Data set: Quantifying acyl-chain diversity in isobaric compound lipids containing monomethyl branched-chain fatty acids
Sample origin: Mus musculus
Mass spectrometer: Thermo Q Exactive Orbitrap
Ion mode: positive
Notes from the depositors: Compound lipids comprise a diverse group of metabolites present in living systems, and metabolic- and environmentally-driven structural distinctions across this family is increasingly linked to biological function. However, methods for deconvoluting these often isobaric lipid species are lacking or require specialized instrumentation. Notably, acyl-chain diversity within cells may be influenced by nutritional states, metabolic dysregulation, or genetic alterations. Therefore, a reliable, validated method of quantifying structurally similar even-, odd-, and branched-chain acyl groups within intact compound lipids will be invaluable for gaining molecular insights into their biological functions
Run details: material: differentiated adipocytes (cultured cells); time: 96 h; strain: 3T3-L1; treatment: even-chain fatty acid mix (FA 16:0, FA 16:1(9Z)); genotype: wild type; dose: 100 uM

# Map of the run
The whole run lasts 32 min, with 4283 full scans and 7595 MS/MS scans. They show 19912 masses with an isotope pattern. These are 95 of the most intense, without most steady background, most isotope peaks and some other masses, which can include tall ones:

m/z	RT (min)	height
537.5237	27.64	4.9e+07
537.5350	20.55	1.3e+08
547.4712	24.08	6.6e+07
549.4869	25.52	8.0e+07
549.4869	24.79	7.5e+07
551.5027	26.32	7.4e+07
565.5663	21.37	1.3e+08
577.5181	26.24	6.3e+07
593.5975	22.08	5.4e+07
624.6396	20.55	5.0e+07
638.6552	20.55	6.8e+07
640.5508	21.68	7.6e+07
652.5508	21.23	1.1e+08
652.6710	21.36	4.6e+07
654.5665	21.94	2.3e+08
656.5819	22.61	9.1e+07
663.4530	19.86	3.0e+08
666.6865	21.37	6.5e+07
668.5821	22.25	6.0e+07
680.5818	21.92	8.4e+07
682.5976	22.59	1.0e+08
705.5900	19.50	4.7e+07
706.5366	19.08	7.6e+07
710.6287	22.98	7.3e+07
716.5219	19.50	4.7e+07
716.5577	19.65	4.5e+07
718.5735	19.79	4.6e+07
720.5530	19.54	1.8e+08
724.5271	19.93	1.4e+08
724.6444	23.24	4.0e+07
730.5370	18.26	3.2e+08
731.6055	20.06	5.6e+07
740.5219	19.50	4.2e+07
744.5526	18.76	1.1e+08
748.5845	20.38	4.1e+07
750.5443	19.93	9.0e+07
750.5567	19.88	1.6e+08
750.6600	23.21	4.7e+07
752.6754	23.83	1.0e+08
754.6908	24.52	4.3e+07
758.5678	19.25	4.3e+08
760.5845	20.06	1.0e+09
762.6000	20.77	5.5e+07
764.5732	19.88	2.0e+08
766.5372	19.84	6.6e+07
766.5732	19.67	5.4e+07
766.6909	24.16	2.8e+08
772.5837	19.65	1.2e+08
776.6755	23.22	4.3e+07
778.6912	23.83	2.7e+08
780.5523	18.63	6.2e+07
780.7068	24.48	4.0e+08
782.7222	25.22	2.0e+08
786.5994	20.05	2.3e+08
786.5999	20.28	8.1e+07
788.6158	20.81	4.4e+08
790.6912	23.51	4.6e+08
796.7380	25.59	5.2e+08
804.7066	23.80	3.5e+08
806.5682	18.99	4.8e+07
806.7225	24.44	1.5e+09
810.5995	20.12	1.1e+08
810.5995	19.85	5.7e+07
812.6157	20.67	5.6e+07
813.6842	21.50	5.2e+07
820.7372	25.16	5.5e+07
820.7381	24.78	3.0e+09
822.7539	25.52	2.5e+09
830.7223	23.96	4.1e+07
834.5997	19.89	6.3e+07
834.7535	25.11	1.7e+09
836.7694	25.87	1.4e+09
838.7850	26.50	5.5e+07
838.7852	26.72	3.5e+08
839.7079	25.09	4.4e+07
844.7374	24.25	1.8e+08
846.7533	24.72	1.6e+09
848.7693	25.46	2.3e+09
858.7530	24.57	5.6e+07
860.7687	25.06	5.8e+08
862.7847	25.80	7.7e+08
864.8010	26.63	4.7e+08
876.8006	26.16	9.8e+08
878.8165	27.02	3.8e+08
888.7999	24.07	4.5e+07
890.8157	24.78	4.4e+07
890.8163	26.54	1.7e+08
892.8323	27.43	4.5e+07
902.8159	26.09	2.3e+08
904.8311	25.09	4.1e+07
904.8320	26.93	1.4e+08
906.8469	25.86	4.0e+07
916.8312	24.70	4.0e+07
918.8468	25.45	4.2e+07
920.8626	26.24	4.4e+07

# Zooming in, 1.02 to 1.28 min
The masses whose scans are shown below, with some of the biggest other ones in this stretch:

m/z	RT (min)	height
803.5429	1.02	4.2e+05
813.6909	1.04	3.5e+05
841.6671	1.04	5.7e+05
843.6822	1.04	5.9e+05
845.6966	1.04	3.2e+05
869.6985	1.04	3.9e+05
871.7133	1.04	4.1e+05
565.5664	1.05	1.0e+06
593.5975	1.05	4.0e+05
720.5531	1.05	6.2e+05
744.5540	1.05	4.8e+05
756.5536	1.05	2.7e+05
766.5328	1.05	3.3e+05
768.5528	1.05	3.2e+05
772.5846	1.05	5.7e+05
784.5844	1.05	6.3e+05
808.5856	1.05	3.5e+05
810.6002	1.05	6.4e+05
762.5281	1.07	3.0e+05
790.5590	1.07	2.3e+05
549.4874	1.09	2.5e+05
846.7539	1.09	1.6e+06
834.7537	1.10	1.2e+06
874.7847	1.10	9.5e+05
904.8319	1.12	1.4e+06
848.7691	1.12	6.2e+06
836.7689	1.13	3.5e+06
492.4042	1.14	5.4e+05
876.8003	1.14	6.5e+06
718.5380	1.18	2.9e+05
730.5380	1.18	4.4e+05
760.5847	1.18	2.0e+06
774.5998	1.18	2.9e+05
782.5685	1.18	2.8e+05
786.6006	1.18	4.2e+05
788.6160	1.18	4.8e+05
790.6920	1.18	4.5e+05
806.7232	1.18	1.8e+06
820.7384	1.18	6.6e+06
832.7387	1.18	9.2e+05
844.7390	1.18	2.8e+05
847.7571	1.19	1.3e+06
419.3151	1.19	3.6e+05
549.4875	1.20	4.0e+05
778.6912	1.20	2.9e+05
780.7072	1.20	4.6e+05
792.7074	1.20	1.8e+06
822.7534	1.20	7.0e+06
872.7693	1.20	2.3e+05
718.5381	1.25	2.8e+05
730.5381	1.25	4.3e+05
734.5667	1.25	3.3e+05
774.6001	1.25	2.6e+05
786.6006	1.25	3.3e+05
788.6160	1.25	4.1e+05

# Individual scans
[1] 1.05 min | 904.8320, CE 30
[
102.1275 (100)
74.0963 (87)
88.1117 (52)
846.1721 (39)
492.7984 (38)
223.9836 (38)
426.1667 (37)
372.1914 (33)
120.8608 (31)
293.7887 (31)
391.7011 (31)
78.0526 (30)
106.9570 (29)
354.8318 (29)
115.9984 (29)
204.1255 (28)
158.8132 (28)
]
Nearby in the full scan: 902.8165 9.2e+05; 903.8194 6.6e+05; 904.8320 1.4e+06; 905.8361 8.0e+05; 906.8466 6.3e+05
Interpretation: Composition C57H110NO6+; not identified further. Much of the strong signal is not assigned to this ion.

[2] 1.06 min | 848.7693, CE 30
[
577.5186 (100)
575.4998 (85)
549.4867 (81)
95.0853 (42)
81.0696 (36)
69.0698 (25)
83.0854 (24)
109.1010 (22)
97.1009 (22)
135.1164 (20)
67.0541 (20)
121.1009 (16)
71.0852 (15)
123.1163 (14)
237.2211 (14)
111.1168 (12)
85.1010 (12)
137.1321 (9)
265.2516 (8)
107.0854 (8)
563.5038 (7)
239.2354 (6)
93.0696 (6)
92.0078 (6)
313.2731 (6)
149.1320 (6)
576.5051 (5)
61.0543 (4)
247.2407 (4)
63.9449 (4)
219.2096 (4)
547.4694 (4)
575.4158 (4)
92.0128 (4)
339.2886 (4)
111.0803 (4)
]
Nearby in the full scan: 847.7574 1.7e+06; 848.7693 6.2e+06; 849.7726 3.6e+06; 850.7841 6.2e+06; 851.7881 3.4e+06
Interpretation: Lipid: TG 50:2 (C53H98O6, [M+NH4]+). Sum composition; the individual chains are not resolved.
Fragment ions: 67.0541 = C5H7+; 69.0698 = C5H9+; 71.0852 = C5H11+; 81.0696 = C6H9+; 83.0854 = C6H11+; 85.1010 = C6H13+; 93.0696 = C7H9+; 95.0853 = C7H11+; 97.1009 = C7H13+; 107.0854 = C8H11+; 109.1010 = C8H13+; 111.1168 = C8H15+; 121.1009 = C9H13+; 123.1163 = C9H15+; 135.1164 = C10H15+; 137.1321 = C10H17+; 149.1320 = C11H17+; 219.2096 = C16H27+; 237.2211 = C16H29O+; 239.2354 = C16H31O+; 247.2407 = C18H31+; 265.2516 = C18H33O+; 313.2731 = C19H37O3+; 549.4867 = C35H65O4+; 563.5038 = C36H67O4+; 575.4998 = C37H67O4+; 577.5186 = C37H69O4+

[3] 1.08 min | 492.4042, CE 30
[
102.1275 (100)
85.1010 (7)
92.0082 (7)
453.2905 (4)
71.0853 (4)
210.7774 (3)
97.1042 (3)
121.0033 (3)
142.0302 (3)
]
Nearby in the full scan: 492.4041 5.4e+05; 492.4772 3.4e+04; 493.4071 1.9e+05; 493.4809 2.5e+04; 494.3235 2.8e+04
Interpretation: Best ion formula, uncertain: C30H54NO4+. A better scan would help confirm this.
Fragment ions: 85.1010 = C6H13+

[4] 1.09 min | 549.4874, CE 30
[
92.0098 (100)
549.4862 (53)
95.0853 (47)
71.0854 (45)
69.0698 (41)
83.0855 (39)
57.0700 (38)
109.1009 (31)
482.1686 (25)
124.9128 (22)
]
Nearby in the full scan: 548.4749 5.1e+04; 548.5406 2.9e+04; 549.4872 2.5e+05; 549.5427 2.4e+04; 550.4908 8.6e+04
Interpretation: Best ion formula, uncertain: C35H65O4+. The call may need more than this one scan.
Fragment ions: 57.0700 = C4H9+; 69.0698 = C5H9+; 71.0854 = C5H11+; 83.0855 = C6H11+; 95.0853 = C7H11+; 109.1009 = C8H13+; 549.4862 = C35H65O4+ precursor

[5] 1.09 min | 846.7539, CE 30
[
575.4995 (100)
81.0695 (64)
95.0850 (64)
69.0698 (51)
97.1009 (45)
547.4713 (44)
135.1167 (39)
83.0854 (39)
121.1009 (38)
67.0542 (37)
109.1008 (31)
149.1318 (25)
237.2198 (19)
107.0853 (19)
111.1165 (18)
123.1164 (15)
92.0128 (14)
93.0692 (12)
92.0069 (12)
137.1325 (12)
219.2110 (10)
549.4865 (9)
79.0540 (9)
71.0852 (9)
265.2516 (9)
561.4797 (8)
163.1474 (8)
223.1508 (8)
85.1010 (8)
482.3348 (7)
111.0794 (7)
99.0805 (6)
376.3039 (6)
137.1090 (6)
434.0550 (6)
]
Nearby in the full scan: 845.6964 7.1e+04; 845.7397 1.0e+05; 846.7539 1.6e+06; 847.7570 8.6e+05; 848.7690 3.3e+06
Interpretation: Composition C53H100NO6+; not identified further.
Fragment ions: 67.0542 = C5H7+; 69.0698 = C5H9+; 71.0852 = C5H11+; 79.0540 = C6H7+; 81.0695 = C6H9+; 83.0854 = C6H11+; 85.1010 = C6H13+; 93.0692 = C7H9+; 95.0850 = C7H11+; 97.1009 = C7H13+; 99.0805 = C6H11O+; 107.0853 = C8H11+; 109.1008 = C8H13+; 111.0794 = C7H11O+; 111.1165 = C8H15+; 121.1009 = C9H13+; 123.1164 = C9H15+; 135.1167 = C10H15+; 137.1325 = C10H17+; 149.1318 = C11H17+; 163.1474 = C12H19+; 219.2110 = C16H27+; 237.2198 = C16H29O+; 265.2516 = C18H33O+; 376.3039 = C20H42NO5+; 547.4713 = C35H63O4+; 549.4865 = C35H65O4+

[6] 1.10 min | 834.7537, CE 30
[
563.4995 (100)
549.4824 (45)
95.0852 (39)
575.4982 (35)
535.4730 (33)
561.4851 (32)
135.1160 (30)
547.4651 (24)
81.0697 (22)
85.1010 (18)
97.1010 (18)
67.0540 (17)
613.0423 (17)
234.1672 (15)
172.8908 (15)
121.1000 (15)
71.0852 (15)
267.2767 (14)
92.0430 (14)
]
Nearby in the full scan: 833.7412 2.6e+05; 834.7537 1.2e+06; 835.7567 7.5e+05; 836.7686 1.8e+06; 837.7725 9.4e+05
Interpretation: Lipid: TG 49:2 (C52H96O6, [M+NH4]+).
Fragment ions: 67.0540 = C5H7+; 71.0852 = C5H11+; 81.0697 = C6H9+; 85.1010 = C6H13+; 95.0852 = C7H11+; 97.1010 = C7H13+; 121.1000 = C9H13+; 135.1160 = C10H15+; 561.4851 = C36H65O4+

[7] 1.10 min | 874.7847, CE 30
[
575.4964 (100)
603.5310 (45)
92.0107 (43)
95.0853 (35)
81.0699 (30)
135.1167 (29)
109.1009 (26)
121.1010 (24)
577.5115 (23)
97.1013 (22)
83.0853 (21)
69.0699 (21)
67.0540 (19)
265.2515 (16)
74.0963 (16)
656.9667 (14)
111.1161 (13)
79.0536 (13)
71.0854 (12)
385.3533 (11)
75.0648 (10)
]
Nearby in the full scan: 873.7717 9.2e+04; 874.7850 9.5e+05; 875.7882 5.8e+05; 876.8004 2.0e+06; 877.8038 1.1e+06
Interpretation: Composition C55H104NO6+; not identified further.
Fragment ions: 67.0540 = C5H7+; 69.0699 = C5H9+; 71.0854 = C5H11+; 79.0536 = C6H7+; 81.0699 = C6H9+; 83.0853 = C6H11+; 95.0853 = C7H11+; 97.1013 = C7H13+; 109.1009 = C8H13+; 111.1161 = C8H15+; 121.1010 = C9H13+; 135.1167 = C10H15+; 265.2515 = C18H33O+; 603.5310 = C39H71O4+

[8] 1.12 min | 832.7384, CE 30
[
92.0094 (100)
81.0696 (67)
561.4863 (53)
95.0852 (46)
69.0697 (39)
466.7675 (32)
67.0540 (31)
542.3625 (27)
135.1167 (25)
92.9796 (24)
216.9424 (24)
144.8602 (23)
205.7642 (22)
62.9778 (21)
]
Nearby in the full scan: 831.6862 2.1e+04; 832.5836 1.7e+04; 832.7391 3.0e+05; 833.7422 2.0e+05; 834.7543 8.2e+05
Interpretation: Likely formula C52H94O6 ([M+NH4]+, ion C52H98NO6+).
Fragment ions: 67.0540 = C5H7+; 69.0697 = C5H9+; 81.0696 = C6H9+; 95.0852 = C7H11+; 135.1167 = C10H15+; 561.4863 = C36H65O4+

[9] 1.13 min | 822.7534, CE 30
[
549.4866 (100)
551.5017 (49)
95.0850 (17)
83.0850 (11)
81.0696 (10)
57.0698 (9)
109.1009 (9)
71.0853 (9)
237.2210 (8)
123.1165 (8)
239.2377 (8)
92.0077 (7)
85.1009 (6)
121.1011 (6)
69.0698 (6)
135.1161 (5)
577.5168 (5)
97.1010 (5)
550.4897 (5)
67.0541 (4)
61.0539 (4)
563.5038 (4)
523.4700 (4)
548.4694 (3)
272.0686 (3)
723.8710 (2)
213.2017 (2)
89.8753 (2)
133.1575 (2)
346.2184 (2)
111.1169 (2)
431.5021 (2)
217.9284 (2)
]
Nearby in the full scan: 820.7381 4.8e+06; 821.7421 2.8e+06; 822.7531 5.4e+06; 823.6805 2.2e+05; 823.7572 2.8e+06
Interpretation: Lipid: TG 48:1 (C51H96O6, [M+NH4]+).
Fragment ions: 57.0698 = C4H9+; 67.0541 = C5H7+; 69.0698 = C5H9+; 71.0853 = C5H11+; 81.0696 = C6H9+; 83.0850 = C6H11+; 85.1009 = C6H13+; 95.0850 = C7H11+; 97.1010 = C7H13+; 109.1009 = C8H13+; 121.1011 = C9H13+; 123.1165 = C9H15+; 135.1161 = C10H15+; 237.2210 = C16H29O+; 549.4866 = C35H65O4+; 551.5017 = C35H67O4+; 563.5038 = C36H67O4+; 577.5168 = C37H69O4+

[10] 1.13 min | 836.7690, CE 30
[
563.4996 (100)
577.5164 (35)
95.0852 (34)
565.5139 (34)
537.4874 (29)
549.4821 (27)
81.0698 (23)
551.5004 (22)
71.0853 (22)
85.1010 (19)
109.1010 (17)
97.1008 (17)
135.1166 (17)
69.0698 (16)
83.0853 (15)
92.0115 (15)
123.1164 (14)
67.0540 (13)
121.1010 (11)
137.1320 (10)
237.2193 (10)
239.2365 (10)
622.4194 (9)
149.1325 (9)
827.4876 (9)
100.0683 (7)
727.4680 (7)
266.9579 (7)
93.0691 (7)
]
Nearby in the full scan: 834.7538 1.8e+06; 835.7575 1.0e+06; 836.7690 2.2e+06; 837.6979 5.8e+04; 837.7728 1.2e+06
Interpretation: [M+NH4]+ of TG 49:1, C52H98O6 (rule-based lipid annotation).
Fragment ions: 67.0540 = C5H7+; 69.0698 = C5H9+; 71.0853 = C5H11+; 81.0698 = C6H9+; 83.0853 = C6H11+; 85.1010 = C6H13+; 93.0691 = C7H9+; 95.0852 = C7H11+; 97.1008 = C7H13+; 109.1010 = C8H13+; 121.1010 = C9H13+; 123.1164 = C9H15+; 135.1166 = C10H15+; 137.1320 = C10H17+; 149.1325 = C11H17+; 239.2365 = C16H31O+; 537.4874 = C34H65O4+; 551.5004 = C35H67O4+; 577.5164 = C37H69O4+

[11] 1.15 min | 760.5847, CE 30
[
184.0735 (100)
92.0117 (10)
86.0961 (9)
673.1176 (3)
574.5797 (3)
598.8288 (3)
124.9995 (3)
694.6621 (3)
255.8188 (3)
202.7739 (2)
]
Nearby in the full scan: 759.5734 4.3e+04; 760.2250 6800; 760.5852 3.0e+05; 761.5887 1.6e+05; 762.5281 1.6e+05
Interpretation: Lipid: PC 34:1 (C42H82NO8P, [M+H]+).
Fragment ions: 86.0961 = C5H12N+; 184.0735 = C5H15NO4P+

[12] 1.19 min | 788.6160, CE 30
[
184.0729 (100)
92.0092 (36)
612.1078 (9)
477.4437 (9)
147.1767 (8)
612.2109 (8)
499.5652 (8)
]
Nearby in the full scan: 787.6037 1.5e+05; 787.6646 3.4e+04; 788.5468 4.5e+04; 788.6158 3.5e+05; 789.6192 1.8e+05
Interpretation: [M+H]+ of PC 36:1, C44H86NO8P (rule-based lipid annotation).
Fragment ions: 184.0729 = C5H15NO4P+

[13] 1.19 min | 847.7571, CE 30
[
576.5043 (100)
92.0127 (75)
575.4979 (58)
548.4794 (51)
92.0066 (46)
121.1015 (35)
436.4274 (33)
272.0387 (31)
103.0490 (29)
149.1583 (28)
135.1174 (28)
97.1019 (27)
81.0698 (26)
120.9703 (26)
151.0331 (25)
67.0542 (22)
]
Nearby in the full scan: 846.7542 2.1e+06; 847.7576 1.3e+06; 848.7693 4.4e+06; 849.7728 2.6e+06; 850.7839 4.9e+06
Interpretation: Composition C53H100NO6+; not identified further. The selected precursor is its M+1 isotope peak.

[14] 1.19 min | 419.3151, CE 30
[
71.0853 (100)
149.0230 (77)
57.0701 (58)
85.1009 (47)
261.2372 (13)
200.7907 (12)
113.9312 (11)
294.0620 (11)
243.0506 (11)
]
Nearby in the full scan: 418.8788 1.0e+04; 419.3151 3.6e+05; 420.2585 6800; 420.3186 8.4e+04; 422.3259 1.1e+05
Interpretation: Likely formula C26H42O4 ([M+H]+, ion C26H43O4+). Likely class: Benzene and substituted derivatives.
Fragment ions: 57.0701 = C4H9+; 71.0853 = C5H11+; 85.1009 = C6H13+; 149.0230 = C8H5O3+

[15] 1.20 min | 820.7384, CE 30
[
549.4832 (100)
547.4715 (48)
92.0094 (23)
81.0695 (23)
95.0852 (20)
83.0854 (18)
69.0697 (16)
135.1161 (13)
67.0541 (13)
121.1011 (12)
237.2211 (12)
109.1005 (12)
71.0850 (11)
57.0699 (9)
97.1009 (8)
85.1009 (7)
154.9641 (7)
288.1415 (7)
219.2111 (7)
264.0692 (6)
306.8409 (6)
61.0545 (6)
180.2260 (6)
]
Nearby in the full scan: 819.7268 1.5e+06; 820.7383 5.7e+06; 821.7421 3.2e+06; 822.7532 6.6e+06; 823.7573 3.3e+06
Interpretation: triacylglycerol; TG 48:2; C51H94O6; [M+NH4]+. Sum composition; the individual chains are not resolved.
Fragment ions: 57.0699 = C4H9+; 67.0541 = C5H7+; 69.0697 = C5H9+; 71.0850 = C5H11+; 81.0695 = C6H9+; 83.0854 = C6H11+; 85.1009 = C6H13+; 95.0852 = C7H11+; 97.1009 = C7H13+; 109.1005 = C8H13+; 121.1011 = C9H13+; 135.1161 = C10H15+; 219.2111 = C16H27+; 237.2211 = C16H29O+; 547.4715 = C35H63O4+

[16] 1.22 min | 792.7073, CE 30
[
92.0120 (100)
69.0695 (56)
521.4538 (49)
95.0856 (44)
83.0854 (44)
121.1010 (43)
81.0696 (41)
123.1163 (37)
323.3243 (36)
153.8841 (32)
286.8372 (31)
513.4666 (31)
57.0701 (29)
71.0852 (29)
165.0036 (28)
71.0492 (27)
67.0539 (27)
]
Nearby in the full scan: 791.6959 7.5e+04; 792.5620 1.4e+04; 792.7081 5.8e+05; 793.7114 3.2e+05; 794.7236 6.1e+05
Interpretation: Composition C49H94NO6+; not identified further.
Fragment ions: 57.0701 = C4H9+; 67.0539 = C5H7+; 69.0695 = C5H9+; 71.0492 = C4H7O+; 71.0852 = C5H11+; 81.0696 = C6H9+; 83.0854 = C6H11+; 95.0856 = C7H11+; 121.1010 = C9H13+; 123.1163 = C9H15+; 521.4538 = C33H61O4+

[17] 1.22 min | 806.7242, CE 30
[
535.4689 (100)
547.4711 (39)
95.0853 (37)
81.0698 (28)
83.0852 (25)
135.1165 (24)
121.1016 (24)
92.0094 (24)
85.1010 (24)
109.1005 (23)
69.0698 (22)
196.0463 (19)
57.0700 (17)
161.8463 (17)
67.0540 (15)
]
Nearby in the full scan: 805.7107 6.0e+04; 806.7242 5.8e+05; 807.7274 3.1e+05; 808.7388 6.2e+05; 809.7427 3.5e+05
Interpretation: Level 3: TG 47:2 | C50H92O6 | [M+NH4]+.
Fragment ions: 57.0700 = C4H9+; 67.0540 = C5H7+; 69.0698 = C5H9+; 81.0698 = C6H9+; 83.0852 = C6H11+; 85.1010 = C6H13+; 95.0853 = C7H11+; 109.1005 = C8H13+; 121.1016 = C9H13+; 135.1165 = C10H15+; 535.4689 = C34H63O4+; 547.4711 = C35H63O4+

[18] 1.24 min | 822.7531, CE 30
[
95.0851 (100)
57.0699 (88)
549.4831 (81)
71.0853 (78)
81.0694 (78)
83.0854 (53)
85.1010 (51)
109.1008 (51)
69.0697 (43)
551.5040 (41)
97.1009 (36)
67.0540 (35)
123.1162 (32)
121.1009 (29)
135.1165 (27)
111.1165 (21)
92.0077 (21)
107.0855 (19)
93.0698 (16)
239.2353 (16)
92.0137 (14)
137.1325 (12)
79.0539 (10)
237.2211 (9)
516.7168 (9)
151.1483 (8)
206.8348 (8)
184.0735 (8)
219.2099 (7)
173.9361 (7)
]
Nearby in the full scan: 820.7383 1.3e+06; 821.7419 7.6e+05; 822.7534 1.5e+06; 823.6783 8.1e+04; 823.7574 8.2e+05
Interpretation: [M+NH4]+ of TG 48:1, C51H96O6 (rule-based lipid annotation).
Fragment ions: 57.0699 = C4H9+; 67.0540 = C5H7+; 69.0697 = C5H9+; 71.0853 = C5H11+; 79.0539 = C6H7+; 81.0694 = C6H9+; 83.0854 = C6H11+; 85.1010 = C6H13+; 93.0698 = C7H9+; 95.0851 = C7H11+; 97.1009 = C7H13+; 107.0855 = C8H11+; 109.1008 = C8H13+; 111.1165 = C8H15+; 121.1009 = C9H13+; 123.1162 = C9H15+; 135.1165 = C10H15+; 137.1325 = C10H17+; 151.1483 = C11H19+; 219.2099 = C16H27+; 237.2211 = C16H29O+; 239.2353 = C16H31O+

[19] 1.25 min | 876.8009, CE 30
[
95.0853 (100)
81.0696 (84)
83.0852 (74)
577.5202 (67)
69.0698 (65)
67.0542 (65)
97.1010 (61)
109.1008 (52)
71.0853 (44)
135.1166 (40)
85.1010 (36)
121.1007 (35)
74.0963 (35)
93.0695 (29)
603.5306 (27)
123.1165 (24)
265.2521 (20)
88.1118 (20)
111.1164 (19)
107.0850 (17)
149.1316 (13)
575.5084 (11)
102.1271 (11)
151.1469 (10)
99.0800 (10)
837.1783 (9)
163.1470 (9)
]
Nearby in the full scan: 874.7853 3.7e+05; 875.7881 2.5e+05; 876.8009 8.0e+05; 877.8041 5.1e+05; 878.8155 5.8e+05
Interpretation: Composition C55H106NO6+; not identified further.
Fragment ions: 67.0542 = C5H7+; 69.0698 = C5H9+; 71.0853 = C5H11+; 81.0696 = C6H9+; 83.0852 = C6H11+; 85.1010 = C6H13+; 93.0695 = C7H9+; 95.0853 = C7H11+; 97.1010 = C7H13+; 99.0800 = C6H11O+; 107.0850 = C8H11+; 109.1008 = C8H13+; 111.1164 = C8H15+; 121.1007 = C9H13+; 123.1165 = C9H15+; 135.1166 = C10H15+; 149.1316 = C11H17+; 151.1469 = C11H19+; 163.1470 = C12H19+; 265.2521 = C18H33O+

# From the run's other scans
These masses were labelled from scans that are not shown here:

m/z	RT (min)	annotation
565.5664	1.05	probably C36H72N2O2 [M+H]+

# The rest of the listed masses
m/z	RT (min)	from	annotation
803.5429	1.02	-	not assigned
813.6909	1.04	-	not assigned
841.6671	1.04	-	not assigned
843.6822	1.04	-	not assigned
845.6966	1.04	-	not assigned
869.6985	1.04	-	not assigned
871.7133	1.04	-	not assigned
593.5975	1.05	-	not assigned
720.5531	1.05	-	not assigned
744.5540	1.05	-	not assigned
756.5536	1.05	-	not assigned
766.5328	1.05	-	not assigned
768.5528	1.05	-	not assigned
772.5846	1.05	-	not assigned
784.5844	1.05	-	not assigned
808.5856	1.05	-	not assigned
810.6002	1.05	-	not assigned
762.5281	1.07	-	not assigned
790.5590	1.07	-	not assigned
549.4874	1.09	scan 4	tentatively C35H65O4+
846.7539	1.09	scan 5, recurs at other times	C53H100NO6+ (perhaps background, or a peak's tail)
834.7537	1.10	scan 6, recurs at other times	TG 49:2, C52H96O6 [M+NH4]+ (perhaps background, or a peak's tail)
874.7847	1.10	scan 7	C55H104NO6+
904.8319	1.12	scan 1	probably C57H110NO6+ (the spectrum may be mixed)
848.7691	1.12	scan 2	TG 50:2, C53H98O6 [M+NH4]+
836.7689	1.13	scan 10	TG 49:1, C52H98O6 [M+NH4]+
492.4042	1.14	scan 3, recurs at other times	tentatively C30H54NO4+ (perhaps background, or a peak's tail)
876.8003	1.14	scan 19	C55H106NO6+
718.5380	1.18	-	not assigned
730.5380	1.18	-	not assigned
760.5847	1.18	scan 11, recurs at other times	PC 34:1, C42H82NO8P [M+H]+ (perhaps background, or a peak's tail)
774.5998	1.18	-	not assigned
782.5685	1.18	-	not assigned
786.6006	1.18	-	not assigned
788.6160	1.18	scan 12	PC 36:1, C44H86NO8P [M+H]+
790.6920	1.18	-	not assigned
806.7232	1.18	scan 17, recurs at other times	TG 47:2, C50H92O6 [M+NH4]+ (perhaps background, or a peak's tail)
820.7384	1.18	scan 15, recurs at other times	TG 48:2, C51H94O6 [M+NH4]+ (perhaps background, or a peak's tail)
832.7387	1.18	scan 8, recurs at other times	probably C52H94O6 [M+NH4]+ (perhaps background, or a peak's tail)
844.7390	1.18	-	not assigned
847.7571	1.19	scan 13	perhaps an isotope peak of C53H100NO6+
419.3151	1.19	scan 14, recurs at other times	probably C26H42O4 [M+H]+ (perhaps background, or a peak's tail)
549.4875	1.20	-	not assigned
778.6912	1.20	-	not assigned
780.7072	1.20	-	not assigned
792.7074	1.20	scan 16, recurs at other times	C49H94NO6+ (perhaps background, or a peak's tail)
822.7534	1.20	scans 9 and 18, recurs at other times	TG 48:1, C51H96O6 [M+NH4]+ (perhaps background, or a peak's tail)
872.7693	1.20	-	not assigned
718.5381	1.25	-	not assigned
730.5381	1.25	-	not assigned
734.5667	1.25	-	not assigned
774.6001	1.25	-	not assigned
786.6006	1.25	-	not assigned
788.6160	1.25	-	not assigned